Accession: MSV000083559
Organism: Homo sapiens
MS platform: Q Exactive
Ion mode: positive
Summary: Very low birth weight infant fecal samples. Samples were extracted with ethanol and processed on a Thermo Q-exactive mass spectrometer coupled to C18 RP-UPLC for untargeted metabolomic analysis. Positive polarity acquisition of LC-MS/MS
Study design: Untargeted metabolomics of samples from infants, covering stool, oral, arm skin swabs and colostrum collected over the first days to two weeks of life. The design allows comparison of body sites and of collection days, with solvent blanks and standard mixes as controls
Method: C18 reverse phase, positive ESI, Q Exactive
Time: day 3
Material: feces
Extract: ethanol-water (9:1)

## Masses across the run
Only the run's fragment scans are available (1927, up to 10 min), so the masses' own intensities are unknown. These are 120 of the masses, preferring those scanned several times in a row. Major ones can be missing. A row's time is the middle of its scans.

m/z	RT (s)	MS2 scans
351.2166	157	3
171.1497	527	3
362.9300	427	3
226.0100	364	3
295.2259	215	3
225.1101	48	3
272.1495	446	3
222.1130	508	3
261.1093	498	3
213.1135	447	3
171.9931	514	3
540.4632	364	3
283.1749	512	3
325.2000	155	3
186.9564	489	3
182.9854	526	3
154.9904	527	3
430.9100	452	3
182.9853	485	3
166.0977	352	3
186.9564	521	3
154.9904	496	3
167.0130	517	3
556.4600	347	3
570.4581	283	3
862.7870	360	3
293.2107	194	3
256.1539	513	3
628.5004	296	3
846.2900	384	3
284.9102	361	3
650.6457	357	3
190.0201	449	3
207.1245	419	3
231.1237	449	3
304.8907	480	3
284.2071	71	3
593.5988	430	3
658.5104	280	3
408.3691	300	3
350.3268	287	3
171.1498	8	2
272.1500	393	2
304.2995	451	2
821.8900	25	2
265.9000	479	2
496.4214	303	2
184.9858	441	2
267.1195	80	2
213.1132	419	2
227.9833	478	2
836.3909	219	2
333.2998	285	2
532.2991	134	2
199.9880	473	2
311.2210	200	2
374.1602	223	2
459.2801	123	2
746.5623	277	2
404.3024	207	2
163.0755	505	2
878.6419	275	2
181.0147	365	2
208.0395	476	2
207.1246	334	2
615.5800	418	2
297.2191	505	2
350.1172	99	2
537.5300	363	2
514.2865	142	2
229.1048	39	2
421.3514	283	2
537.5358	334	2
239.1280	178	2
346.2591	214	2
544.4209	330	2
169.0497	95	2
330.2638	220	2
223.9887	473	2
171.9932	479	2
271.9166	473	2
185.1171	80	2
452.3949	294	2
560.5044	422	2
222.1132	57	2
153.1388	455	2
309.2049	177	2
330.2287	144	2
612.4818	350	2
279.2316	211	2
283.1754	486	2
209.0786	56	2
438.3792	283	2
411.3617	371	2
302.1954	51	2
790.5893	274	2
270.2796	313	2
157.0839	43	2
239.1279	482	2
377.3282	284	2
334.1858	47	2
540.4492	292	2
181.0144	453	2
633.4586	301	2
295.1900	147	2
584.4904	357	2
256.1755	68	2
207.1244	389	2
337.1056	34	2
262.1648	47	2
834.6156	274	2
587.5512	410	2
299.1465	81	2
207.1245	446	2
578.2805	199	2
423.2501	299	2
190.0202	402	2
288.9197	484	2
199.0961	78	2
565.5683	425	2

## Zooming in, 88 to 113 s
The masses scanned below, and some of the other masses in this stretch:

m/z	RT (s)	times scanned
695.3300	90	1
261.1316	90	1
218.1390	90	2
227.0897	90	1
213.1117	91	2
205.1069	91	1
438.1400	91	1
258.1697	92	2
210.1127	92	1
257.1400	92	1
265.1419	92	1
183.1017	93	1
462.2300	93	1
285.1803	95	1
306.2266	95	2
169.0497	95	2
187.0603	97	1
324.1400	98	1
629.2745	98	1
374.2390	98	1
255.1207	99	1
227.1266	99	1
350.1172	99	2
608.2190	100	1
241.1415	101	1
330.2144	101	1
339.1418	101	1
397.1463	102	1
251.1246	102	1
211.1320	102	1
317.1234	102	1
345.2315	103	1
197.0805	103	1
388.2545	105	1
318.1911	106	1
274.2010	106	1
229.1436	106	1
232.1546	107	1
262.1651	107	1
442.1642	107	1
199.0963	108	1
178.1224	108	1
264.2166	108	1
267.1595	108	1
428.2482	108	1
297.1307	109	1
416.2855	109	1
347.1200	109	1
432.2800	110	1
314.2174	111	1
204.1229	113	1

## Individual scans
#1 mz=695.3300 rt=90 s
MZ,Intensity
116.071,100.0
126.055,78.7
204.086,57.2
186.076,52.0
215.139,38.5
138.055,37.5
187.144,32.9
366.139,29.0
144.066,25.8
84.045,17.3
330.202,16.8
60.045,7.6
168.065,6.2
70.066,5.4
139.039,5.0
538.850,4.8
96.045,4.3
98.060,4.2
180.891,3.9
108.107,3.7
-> Likely formula C29H50N4O15 ([M+H]+, ion C29H51N4O15+). Estimated probability 0.75.
Assigned peaks:
  m/z 60.045 C2H6NO+
  m/z 70.066 C4H8N+
  m/z 84.045 C4H6NO+
  m/z 96.045 C5H6NO+
  m/z 98.060 C5H8NO+
  m/z 116.071 C5H10NO2+
  m/z 126.055 C6H8NO2+
  m/z 138.055 C7H8NO2+
  m/z 139.039 C7H7O3+
  m/z 144.066 C6H10NO3+
  m/z 168.065 C8H10NO3+
  m/z 186.076 C8H12NO4+
  m/z 187.144 C9H19N2O2+
  m/z 204.086 C8H14NO5+
  m/z 215.139 C10H19N2O3+
  m/z 330.202 C15H28N3O5+

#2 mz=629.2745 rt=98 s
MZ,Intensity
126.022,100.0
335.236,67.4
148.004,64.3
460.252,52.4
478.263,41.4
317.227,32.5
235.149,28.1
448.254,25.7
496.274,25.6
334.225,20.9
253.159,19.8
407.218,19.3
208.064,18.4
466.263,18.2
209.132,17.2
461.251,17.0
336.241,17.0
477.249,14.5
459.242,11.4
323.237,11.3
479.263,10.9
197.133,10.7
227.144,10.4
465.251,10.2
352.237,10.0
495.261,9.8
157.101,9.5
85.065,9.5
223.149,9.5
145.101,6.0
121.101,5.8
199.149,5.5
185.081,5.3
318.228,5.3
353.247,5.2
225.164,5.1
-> Low-mass fragments fit 157.101 C12H13+, 145.101 C11H13+, 121.101 C9H13+, 85.065 C5H9O+. Formula: undetermined. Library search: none.

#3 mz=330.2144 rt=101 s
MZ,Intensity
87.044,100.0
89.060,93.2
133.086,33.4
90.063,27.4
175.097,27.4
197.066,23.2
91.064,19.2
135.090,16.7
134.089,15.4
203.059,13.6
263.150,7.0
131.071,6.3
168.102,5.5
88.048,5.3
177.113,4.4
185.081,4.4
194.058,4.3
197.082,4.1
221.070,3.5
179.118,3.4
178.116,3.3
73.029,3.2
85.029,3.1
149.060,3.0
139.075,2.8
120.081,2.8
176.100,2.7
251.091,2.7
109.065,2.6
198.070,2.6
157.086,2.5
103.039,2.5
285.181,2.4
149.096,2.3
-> Tentative composition C13H32NO8+. This ion alone may not settle the call. Estimated probability 0.66.
Assigned peaks:
  m/z 87.044 C4H7O2+
  m/z 89.060 C4H9O2+
  m/z 131.071 C6H11O3+
  m/z 133.086 C6H13O3+
  m/z 168.102 C9H14NO2+
  m/z 175.097 C8H15O4+
  m/z 177.113 C8H17O4+
  m/z 263.150 C12H23O6+

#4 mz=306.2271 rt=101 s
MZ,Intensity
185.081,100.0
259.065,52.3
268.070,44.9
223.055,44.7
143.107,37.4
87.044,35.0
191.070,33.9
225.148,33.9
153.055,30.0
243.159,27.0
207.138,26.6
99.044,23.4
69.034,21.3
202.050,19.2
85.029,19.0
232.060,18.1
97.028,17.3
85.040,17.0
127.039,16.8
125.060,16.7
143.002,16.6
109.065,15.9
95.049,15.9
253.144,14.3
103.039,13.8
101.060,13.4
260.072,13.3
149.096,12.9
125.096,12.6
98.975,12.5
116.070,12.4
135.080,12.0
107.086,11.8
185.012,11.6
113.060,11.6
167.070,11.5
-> Tentative composition C15H32NO5+. A better scan would help confirm this. Estimated probability 0.73.
Assigned peaks:
  m/z 69.034 C4H5O+
  m/z 85.029 C4H5O2+
  m/z 87.044 C4H7O2+
  m/z 95.049 C6H7O+
  m/z 97.028 C5H5O2+
  m/z 99.044 C5H7O2+
  m/z 101.060 C5H9O2+
  m/z 103.039 C4H7O3+
  m/z 107.086 C8H11+
  m/z 109.065 C7H9O+
  m/z 113.060 C6H9O2+
  m/z 125.060 C7H9O2+
  m/z 125.096 C8H13O+
  m/z 127.039 C6H7O3+
  m/z 135.080 C9H11O+
  m/z 143.107 C8H15O2+ (loss of C7H17NO3)
  m/z 149.096 C10H13O+
  m/z 153.055 C8H9O3+
  m/z 167.070 C9H11O3+
  m/z 207.138 C13H19O2+
  m/z 225.148 C13H21O3+
  m/z 243.159 C13H23O4+

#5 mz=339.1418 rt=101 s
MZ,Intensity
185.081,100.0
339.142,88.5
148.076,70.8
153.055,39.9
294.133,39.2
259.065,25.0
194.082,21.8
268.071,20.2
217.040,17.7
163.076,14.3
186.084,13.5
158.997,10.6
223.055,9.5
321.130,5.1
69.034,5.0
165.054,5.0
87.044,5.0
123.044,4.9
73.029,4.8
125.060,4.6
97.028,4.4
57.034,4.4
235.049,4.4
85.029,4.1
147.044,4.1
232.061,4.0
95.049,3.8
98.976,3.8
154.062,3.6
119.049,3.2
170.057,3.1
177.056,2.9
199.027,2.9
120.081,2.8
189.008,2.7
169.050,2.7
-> Tentative composition C15H24NaO7+. A better scan would help confirm this.

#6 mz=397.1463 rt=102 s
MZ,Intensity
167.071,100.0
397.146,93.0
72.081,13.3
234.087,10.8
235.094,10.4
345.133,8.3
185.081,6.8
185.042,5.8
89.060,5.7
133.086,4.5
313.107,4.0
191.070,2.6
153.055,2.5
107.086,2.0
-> [M+Na]+ of C17H26O9; a weak lead is Dihydrosyringin, COc1cc(CCCO)cc(OC)c1OC1OC(CO)C(O)C(O)C1O or something close to it. Estimated probability 0.50.
Assigned peaks:
  m/z 89.060 C4H9O2+
  m/z 133.086 C6H13O3+
  m/z 167.071 C9H11O3+
  m/z 185.042 C6H10NaO5+
  m/z 185.081 C9H13O4+
  m/z 234.087 C11H15NaO4+•
  m/z 235.094 C11H16NaO4+ (loss of C6H10O5)
  m/z 397.146 precursor
Chance of each structure for C17H26O9 [M+Na]+:
  Dihydrosyringin, COc1cc(CCCO)cc(OC)c1OC1OC(CO)C(O)C(O)C1O, p=0.41
  something else, p=0.59

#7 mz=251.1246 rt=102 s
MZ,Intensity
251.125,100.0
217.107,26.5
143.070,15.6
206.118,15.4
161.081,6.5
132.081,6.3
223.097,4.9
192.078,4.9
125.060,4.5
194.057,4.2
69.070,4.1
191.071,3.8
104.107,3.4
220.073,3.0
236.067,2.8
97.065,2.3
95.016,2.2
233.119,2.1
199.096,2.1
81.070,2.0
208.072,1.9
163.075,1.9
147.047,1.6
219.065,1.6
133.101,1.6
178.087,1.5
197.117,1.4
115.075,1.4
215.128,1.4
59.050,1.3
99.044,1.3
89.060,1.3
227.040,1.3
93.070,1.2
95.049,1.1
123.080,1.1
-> Tentative composition C12H20NaO4+. A better scan would help confirm this.

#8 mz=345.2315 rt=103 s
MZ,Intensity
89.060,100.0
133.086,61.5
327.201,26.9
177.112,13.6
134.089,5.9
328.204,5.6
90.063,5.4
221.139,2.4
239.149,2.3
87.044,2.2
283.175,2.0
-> [M+NH4]+ of C14H30O8, probably heptaethylene glycol, OCCOCCOCCOCCOCCOCCOCCO. Estimated probability 0.89. Class: Organooxygen compounds. The selected precursor is its M+1 isotope peak.

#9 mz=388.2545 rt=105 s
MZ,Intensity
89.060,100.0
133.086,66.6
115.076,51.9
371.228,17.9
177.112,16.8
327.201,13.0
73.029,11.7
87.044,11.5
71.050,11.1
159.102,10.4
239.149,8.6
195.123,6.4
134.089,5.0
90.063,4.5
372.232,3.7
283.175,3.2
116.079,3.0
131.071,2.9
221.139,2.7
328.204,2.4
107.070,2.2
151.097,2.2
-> [M+NH4]+ of C16H34O9; best candidate, uncertain: Octaethylene glycol, OCCOCCOCCOCCOCCOCCOCCOCCO. Estimated probability 0.62. Class: Organooxygen compounds.
Assigned peaks:
  m/z 71.050 C4H7O+
  m/z 73.029 C3H5O2+
  m/z 87.044 C4H7O2+
  m/z 89.060 C4H9O2+
  m/z 115.076 C6H11O2+
  m/z 133.086 C6H13O3+
  m/z 159.102 C8H15O3+
  m/z 177.112 C8H17O4+
  m/z 195.123 C8H19O5+ (loss of C8H19NO4)
  m/z 239.149 C10H23O6+ (loss of C6H15NO3)
  m/z 327.201 C14H31O8+ (loss of C2H7NO)
  m/z 371.228 C16H35O9+ (loss of NH3)
Chance of each structure for C16H34O9 [M+NH4]+:
  Octaethylene glycol, OCCOCCOCCOCCOCCOCCOCCOCCO, p=0.62
  something else, p=0.38

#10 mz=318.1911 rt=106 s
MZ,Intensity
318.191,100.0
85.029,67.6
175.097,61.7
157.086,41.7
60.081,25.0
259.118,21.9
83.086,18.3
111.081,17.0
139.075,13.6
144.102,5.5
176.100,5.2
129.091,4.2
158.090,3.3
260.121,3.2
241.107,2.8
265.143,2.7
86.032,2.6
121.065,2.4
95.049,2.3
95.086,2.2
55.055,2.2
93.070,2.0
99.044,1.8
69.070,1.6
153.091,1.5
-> Tentatively the lipid CAR 8:1;O2 (C15H27NO6, [M+H]+). Estimated probability 0.52.
Assigned peaks:
  m/z 60.081 C3H10N+
  m/z 83.086 C6H11+
  m/z 85.029 C4H5O2+
  m/z 111.081 C7H11O+
  m/z 129.091 C7H13O2+ (loss of C8H15NO4)
  m/z 139.075 C8H11O2+ (loss of C7H17NO4)
  m/z 144.102 C7H14NO2+ (loss of C8H14O4)
  m/z 157.086 C8H13O3+ (loss of C7H15NO3)
  m/z 175.097 C8H15O4+ (loss of C7H13NO2)
  m/z 241.107 C12H17O5+
  m/z 259.118 C12H19O6+ (loss of C3H9N)
  m/z 318.191 precursor

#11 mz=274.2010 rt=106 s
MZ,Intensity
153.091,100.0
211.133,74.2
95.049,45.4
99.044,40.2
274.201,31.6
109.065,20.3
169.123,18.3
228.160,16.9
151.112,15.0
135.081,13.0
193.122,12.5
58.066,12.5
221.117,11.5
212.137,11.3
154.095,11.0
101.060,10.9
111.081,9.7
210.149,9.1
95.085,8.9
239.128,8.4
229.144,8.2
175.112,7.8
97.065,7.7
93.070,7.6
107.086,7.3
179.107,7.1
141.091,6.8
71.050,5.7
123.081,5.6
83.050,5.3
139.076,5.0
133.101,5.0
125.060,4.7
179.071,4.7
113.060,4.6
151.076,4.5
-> Tentative composition C14H28NO4+. Estimated probability 0.72.
Assigned peaks:
  m/z 71.050 C4H7O+
  m/z 83.050 C5H7O+ (loss of C9H21NO3)
  m/z 93.070 C7H9+
  m/z 95.049 C6H7O+
  m/z 95.085 C7H11+ (loss of C7H17NO4)
  m/z 97.065 C6H9O+ (loss of C8H19NO3)
  m/z 99.044 C5H7O2+ (loss of C9H21NO2)
  m/z 101.060 C5H9O2+ (loss of C9H19NO2)
  m/z 107.086 C8H11+
  m/z 109.065 C7H9O+
  m/z 111.081 C7H11O+ (loss of C7H17NO3)
  m/z 113.060 C6H9O2+ (loss of C8H19NO2)
  m/z 123.081 C8H11O+
  m/z 125.060 C7H9O2+
  m/z 133.101 C10H13+
  m/z 135.081 C9H11O+
  m/z 139.076 C8H11O2+
  m/z 141.091 C8H13O2+ (loss of C6H15NO2)
  m/z 169.123 C10H17O2+ (loss of C4H11NO2)
  m/z 175.112 C12H15O+
  m/z 179.107 C11H15O2+
  m/z 193.122 C12H17O2+
  m/z 210.149 C12H20NO2+
  m/z 211.133 C12H19O3+
  m/z 228.160 C12H22NO3+ (loss of C2H6O)
  m/z 229.144 C12H21O4+ (loss of C2H7N)
  m/z 274.201 precursor

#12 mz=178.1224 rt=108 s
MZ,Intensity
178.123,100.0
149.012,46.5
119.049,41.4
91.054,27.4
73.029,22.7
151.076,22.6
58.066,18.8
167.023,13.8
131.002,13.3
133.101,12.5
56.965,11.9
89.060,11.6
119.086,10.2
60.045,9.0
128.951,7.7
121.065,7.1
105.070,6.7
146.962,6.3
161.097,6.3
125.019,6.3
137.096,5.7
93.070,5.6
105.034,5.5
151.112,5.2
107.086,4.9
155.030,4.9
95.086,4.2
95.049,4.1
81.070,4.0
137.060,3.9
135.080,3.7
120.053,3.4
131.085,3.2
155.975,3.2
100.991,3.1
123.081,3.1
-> Tentative composition C11H16NO+.

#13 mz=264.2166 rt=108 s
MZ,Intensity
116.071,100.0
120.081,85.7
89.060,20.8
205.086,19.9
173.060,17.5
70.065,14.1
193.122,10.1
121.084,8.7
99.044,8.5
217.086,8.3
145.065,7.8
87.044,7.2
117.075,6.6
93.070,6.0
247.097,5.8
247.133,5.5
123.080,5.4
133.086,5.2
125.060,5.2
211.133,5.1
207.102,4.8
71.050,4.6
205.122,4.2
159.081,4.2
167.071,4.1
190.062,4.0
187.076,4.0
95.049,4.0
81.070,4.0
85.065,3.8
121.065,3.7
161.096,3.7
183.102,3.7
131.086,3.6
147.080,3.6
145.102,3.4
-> Tentative composition C13H30NO4+. A better scan would help confirm this. Estimated probability 0.79.
Assigned peaks:
  m/z 71.050 C4H7O+
  m/z 87.044 C4H7O2+
  m/z 89.060 C4H9O2+ (loss of C9H21NO2)
  m/z 93.070 C7H9+
  m/z 95.049 C6H7O+
  m/z 99.044 C5H7O2+
  m/z 123.080 C8H11O+
  m/z 125.060 C7H9O2+
  m/z 133.086 C6H13O3+ (loss of C7H17NO)

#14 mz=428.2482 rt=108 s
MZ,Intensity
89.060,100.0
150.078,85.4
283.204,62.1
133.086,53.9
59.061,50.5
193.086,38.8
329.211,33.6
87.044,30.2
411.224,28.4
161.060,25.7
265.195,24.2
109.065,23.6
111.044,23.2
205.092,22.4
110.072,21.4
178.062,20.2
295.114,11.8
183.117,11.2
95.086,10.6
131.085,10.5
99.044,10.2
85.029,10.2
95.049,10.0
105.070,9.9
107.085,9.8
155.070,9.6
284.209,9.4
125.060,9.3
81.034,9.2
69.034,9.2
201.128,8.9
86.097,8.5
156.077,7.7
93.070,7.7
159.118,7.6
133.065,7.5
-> Likely formula C18H34O10 ([M+NH4]+, ion C18H38NO10+). A better scan would help confirm this. Estimated probability 0.76.
Assigned peaks:
  m/z 69.034 C4H5O+
  m/z 81.034 C5H5O+
  m/z 85.029 C4H5O2+
  m/z 87.044 C4H7O2+
  m/z 89.060 C4H9O2+
  m/z 93.070 C7H9+
  m/z 95.049 C6H7O+
  m/z 95.086 C7H11+
  m/z 99.044 C5H7O2+
  m/z 105.070 C8H9+
  m/z 107.085 C8H11+
  m/z 109.065 C7H9O+
  m/z 111.044 C6H7O2+
  m/z 125.060 C7H9O2+
  m/z 131.085 C10H11+
  m/z 133.065 C9H9O+
  m/z 133.086 C6H13O3+
  m/z 155.070 C8H11O3+
  m/z 159.118 C12H15+
  m/z 161.060 C10H9O2+
  m/z 178.062 C10H10O3+•
  m/z 183.117 C14H15+
  m/z 193.086 C11H13O3+
  m/z 201.128 C14H17O+
  m/z 411.224 C18H35O10+ (loss of NH3)
Chance of each structure for C18H34O10 [M+NH4]+:
  OCCOCCOCCOC1COC2C(OCCOCCOCCO)COC12 (in silico), p=0.12
  something else, p=0.88

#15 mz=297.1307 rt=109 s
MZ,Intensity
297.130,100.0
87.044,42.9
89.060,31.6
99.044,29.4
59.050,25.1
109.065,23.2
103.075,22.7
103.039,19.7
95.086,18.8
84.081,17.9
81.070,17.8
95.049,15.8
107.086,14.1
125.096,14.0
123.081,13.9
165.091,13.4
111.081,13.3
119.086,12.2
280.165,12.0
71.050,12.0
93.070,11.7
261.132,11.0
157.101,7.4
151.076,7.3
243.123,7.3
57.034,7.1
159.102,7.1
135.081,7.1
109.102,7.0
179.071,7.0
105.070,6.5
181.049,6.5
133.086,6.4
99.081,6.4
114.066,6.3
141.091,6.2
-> Low-mass fragments fit 159.102 C8H15O3+, 157.101 C12H13+, 141.091 C8H13O2+, 123.081 C8H11O+, 119.086 C9H11+, 109.102 C8H13+, 107.086 C8H11+, 105.070 C8H9+, 103.039 C4H7O3+, 99.044 C5H7O2+, 95.086 C7H11+, 93.070 C7H9+, 89.060 C4H9O2+, 87.044 C4H7O2+, 84.081 C5H10N+, 81.070 C6H9+, 71.050 C4H7O+, 59.050 C3H7O+, 57.034 C3H5O+. Formula: undetermined. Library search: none.

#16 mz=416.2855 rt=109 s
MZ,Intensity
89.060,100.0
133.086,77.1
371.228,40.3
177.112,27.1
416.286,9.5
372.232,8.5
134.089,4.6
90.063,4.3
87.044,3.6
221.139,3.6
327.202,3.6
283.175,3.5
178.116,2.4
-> Likely formula C18H38O9 ([M+NH4]+, ion C18H42NO9+). Estimated probability 0.84. Class: Organooxygen compounds.
Assigned peaks:
  m/z 89.060 C4H9O2+
  m/z 133.086 C6H13O3+
  m/z 177.112 C8H17O4+
  m/z 371.228 C16H35O9+ (loss of C2H7N)
  m/z 416.286 precursor
Chance of each structure for C18H38O9 [M+NH4]+:
  3,6,9,12,15,18,21,24-octaoxahexacosan-1-ol, CCOCCOCCOCCOCCOCCOCCOCCOCCO, p=0.41
  something else, p=0.59

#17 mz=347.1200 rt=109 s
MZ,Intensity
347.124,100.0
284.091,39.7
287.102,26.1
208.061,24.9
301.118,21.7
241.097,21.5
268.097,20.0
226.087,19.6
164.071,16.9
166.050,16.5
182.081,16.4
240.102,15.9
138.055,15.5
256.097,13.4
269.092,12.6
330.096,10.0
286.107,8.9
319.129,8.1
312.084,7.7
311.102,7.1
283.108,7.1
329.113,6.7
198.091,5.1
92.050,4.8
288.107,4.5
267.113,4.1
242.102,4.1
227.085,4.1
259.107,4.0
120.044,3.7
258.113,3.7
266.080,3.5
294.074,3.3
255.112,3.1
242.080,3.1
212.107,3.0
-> Losses from the precursor: H2O + NH3 to 312.084. Low-mass fragments fit 92.050 C6H6N+. Formula candidates: C15H20N2NaO6+ 0.15. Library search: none.

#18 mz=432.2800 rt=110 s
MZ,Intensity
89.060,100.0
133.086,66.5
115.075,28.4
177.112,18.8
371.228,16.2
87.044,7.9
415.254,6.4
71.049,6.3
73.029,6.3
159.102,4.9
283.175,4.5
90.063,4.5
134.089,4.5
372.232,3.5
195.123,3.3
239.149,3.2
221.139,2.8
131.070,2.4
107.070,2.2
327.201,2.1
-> [M+NH4]+ of C18H38O10, probably Nonaethylene glycol, OCCOCCOCCOCCOCCOCCOCCOCCOCCO. Estimated probability 0.85. Class: Organooxygen compounds.
Assigned peaks:
  m/z 71.049 C4H7O+
  m/z 73.029 C3H5O2+
  m/z 87.044 C4H7O2+
  m/z 89.060 C4H9O2+ from *CCOCCO
  m/z 115.075 C6H11O2+
  m/z 133.086 C6H13O3+ from *CCOCCOCCO
  m/z 159.102 C8H15O3+
  m/z 177.112 C8H17O4+ from *CCOCCOCCOCCO
  m/z 283.175 C12H27O7+ from *OCCOCCOCCOCCOCCOCCO
  m/z 371.228 C16H35O9+ from *OCCOCCOCCOCCOCCOCCOCCOCCO
  m/z 415.254 C18H39O10+ (loss of NH3)
Chance of each structure for C18H38O10 [M+NH4]+:
  Nonaethylene glycol, OCCOCCOCCOCCOCCOCCOCCOCCOCCO, p=0.85
  something else, p=0.15

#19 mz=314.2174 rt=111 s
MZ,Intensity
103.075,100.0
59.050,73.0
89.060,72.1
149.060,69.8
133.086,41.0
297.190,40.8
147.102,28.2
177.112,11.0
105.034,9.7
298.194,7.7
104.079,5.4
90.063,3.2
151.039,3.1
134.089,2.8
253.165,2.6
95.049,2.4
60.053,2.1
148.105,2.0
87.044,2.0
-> [M+NH4]+ of C13H28O7, probably hexaethylene glycol monomethyl ether, COCCOCCOCCOCCOCCOCCO. Estimated probability 0.77.
Assigned peaks:
  m/z 59.050 C3H7O+
  m/z 89.060 C4H9O2+
  m/z 103.075 C5H11O2+ from *CCOCCOC
  m/z 105.034 C7H5O+
  m/z 133.086 C6H13O3+
  m/z 147.102 C7H15O3+ from *CCOCCOCCOC
  m/z 149.060 C9H9O2+
  m/z 297.190 C13H29O7+ (loss of NH3)
Chance of each structure for C13H28O7 [M+NH4]+:
  hexaethylene glycol monomethyl ether, COCCOCCOCCOCCOCCOCCO, p=0.77
  something else, p=0.23

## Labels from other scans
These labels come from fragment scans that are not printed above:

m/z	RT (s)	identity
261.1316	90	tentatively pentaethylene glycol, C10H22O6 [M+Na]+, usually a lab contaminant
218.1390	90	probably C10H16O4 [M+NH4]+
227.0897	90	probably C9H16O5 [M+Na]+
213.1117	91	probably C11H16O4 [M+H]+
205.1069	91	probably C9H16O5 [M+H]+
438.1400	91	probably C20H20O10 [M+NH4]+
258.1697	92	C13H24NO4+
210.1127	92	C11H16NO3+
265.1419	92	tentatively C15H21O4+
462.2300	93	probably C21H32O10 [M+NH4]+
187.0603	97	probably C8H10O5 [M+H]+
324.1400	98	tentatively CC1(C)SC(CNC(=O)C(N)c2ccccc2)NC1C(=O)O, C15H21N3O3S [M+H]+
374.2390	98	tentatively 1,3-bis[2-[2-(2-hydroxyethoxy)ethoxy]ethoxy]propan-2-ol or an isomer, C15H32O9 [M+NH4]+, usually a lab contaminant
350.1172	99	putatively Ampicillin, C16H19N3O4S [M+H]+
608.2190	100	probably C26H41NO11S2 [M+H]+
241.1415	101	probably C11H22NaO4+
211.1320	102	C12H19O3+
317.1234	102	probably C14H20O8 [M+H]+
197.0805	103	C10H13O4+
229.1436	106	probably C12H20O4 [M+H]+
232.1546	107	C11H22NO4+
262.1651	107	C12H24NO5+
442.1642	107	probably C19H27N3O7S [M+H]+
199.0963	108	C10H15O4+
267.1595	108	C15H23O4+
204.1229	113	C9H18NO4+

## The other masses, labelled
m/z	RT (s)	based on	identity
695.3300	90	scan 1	probably C29H50N4O15 [M+H]+
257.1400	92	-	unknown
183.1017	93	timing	probably [M+H-H2O]+ of the molecule that gives 218.1390 (C10H16O4)
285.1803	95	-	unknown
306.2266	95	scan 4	tentatively C15H32NO5+
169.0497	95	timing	probably [M+H-H2O]+ of the molecule that gives 187.0603 (C8H10O5)
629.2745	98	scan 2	unknown
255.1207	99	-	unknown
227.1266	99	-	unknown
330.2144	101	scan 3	tentatively C13H32NO8+
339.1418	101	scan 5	tentatively C15H24NaO7+
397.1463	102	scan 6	tentatively Dihydrosyringin or an isomer, C17H26O9 [M+Na]+
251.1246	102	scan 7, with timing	probably [M+Na]+ of the molecule that gives 229.1436 (C12H20O4)
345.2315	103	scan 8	perhaps an isotope peak of C14H34NO8+
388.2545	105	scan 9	tentatively Octaethylene glycol, C16H34O9 [M+NH4]+, usually a lab contaminant
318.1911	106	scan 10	tentatively CAR 8:1;O2, C15H27NO6 [M+H]+
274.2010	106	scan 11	tentatively C14H28NO4+
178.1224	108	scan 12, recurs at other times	tentatively C11H16NO+ (perhaps background, or a peak's tail)
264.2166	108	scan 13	tentatively C13H30NO4+
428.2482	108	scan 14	probably C18H34O10 [M+NH4]+
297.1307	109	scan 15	unknown
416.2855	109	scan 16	probably C18H38O9 [M+NH4]+, in a PEG-type series, so probably a contaminant
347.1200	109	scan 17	unknown
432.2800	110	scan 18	likely Nonaethylene glycol, C18H38O10 [M+NH4]+, usually a lab contaminant
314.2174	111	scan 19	likely hexaethylene glycol monomethyl ether, C13H28O7 [M+NH4]+, usually a lab contaminant

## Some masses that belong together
- At 90 s, 2 masses probably come from one molecule, C10H16O4: 218.1390 [M+NH4]+ and 183.1017 [M+H-H2O]+.
- At 97 s, 2 masses probably come from one molecule, C8H10O5: 187.0603 [M+H]+ and 169.0497 [M+H-H2O]+.
- At 106 s, 2 masses probably come from one molecule, C12H20O4: 229.1436 [M+H]+ and 251.1246 [M+Na]+.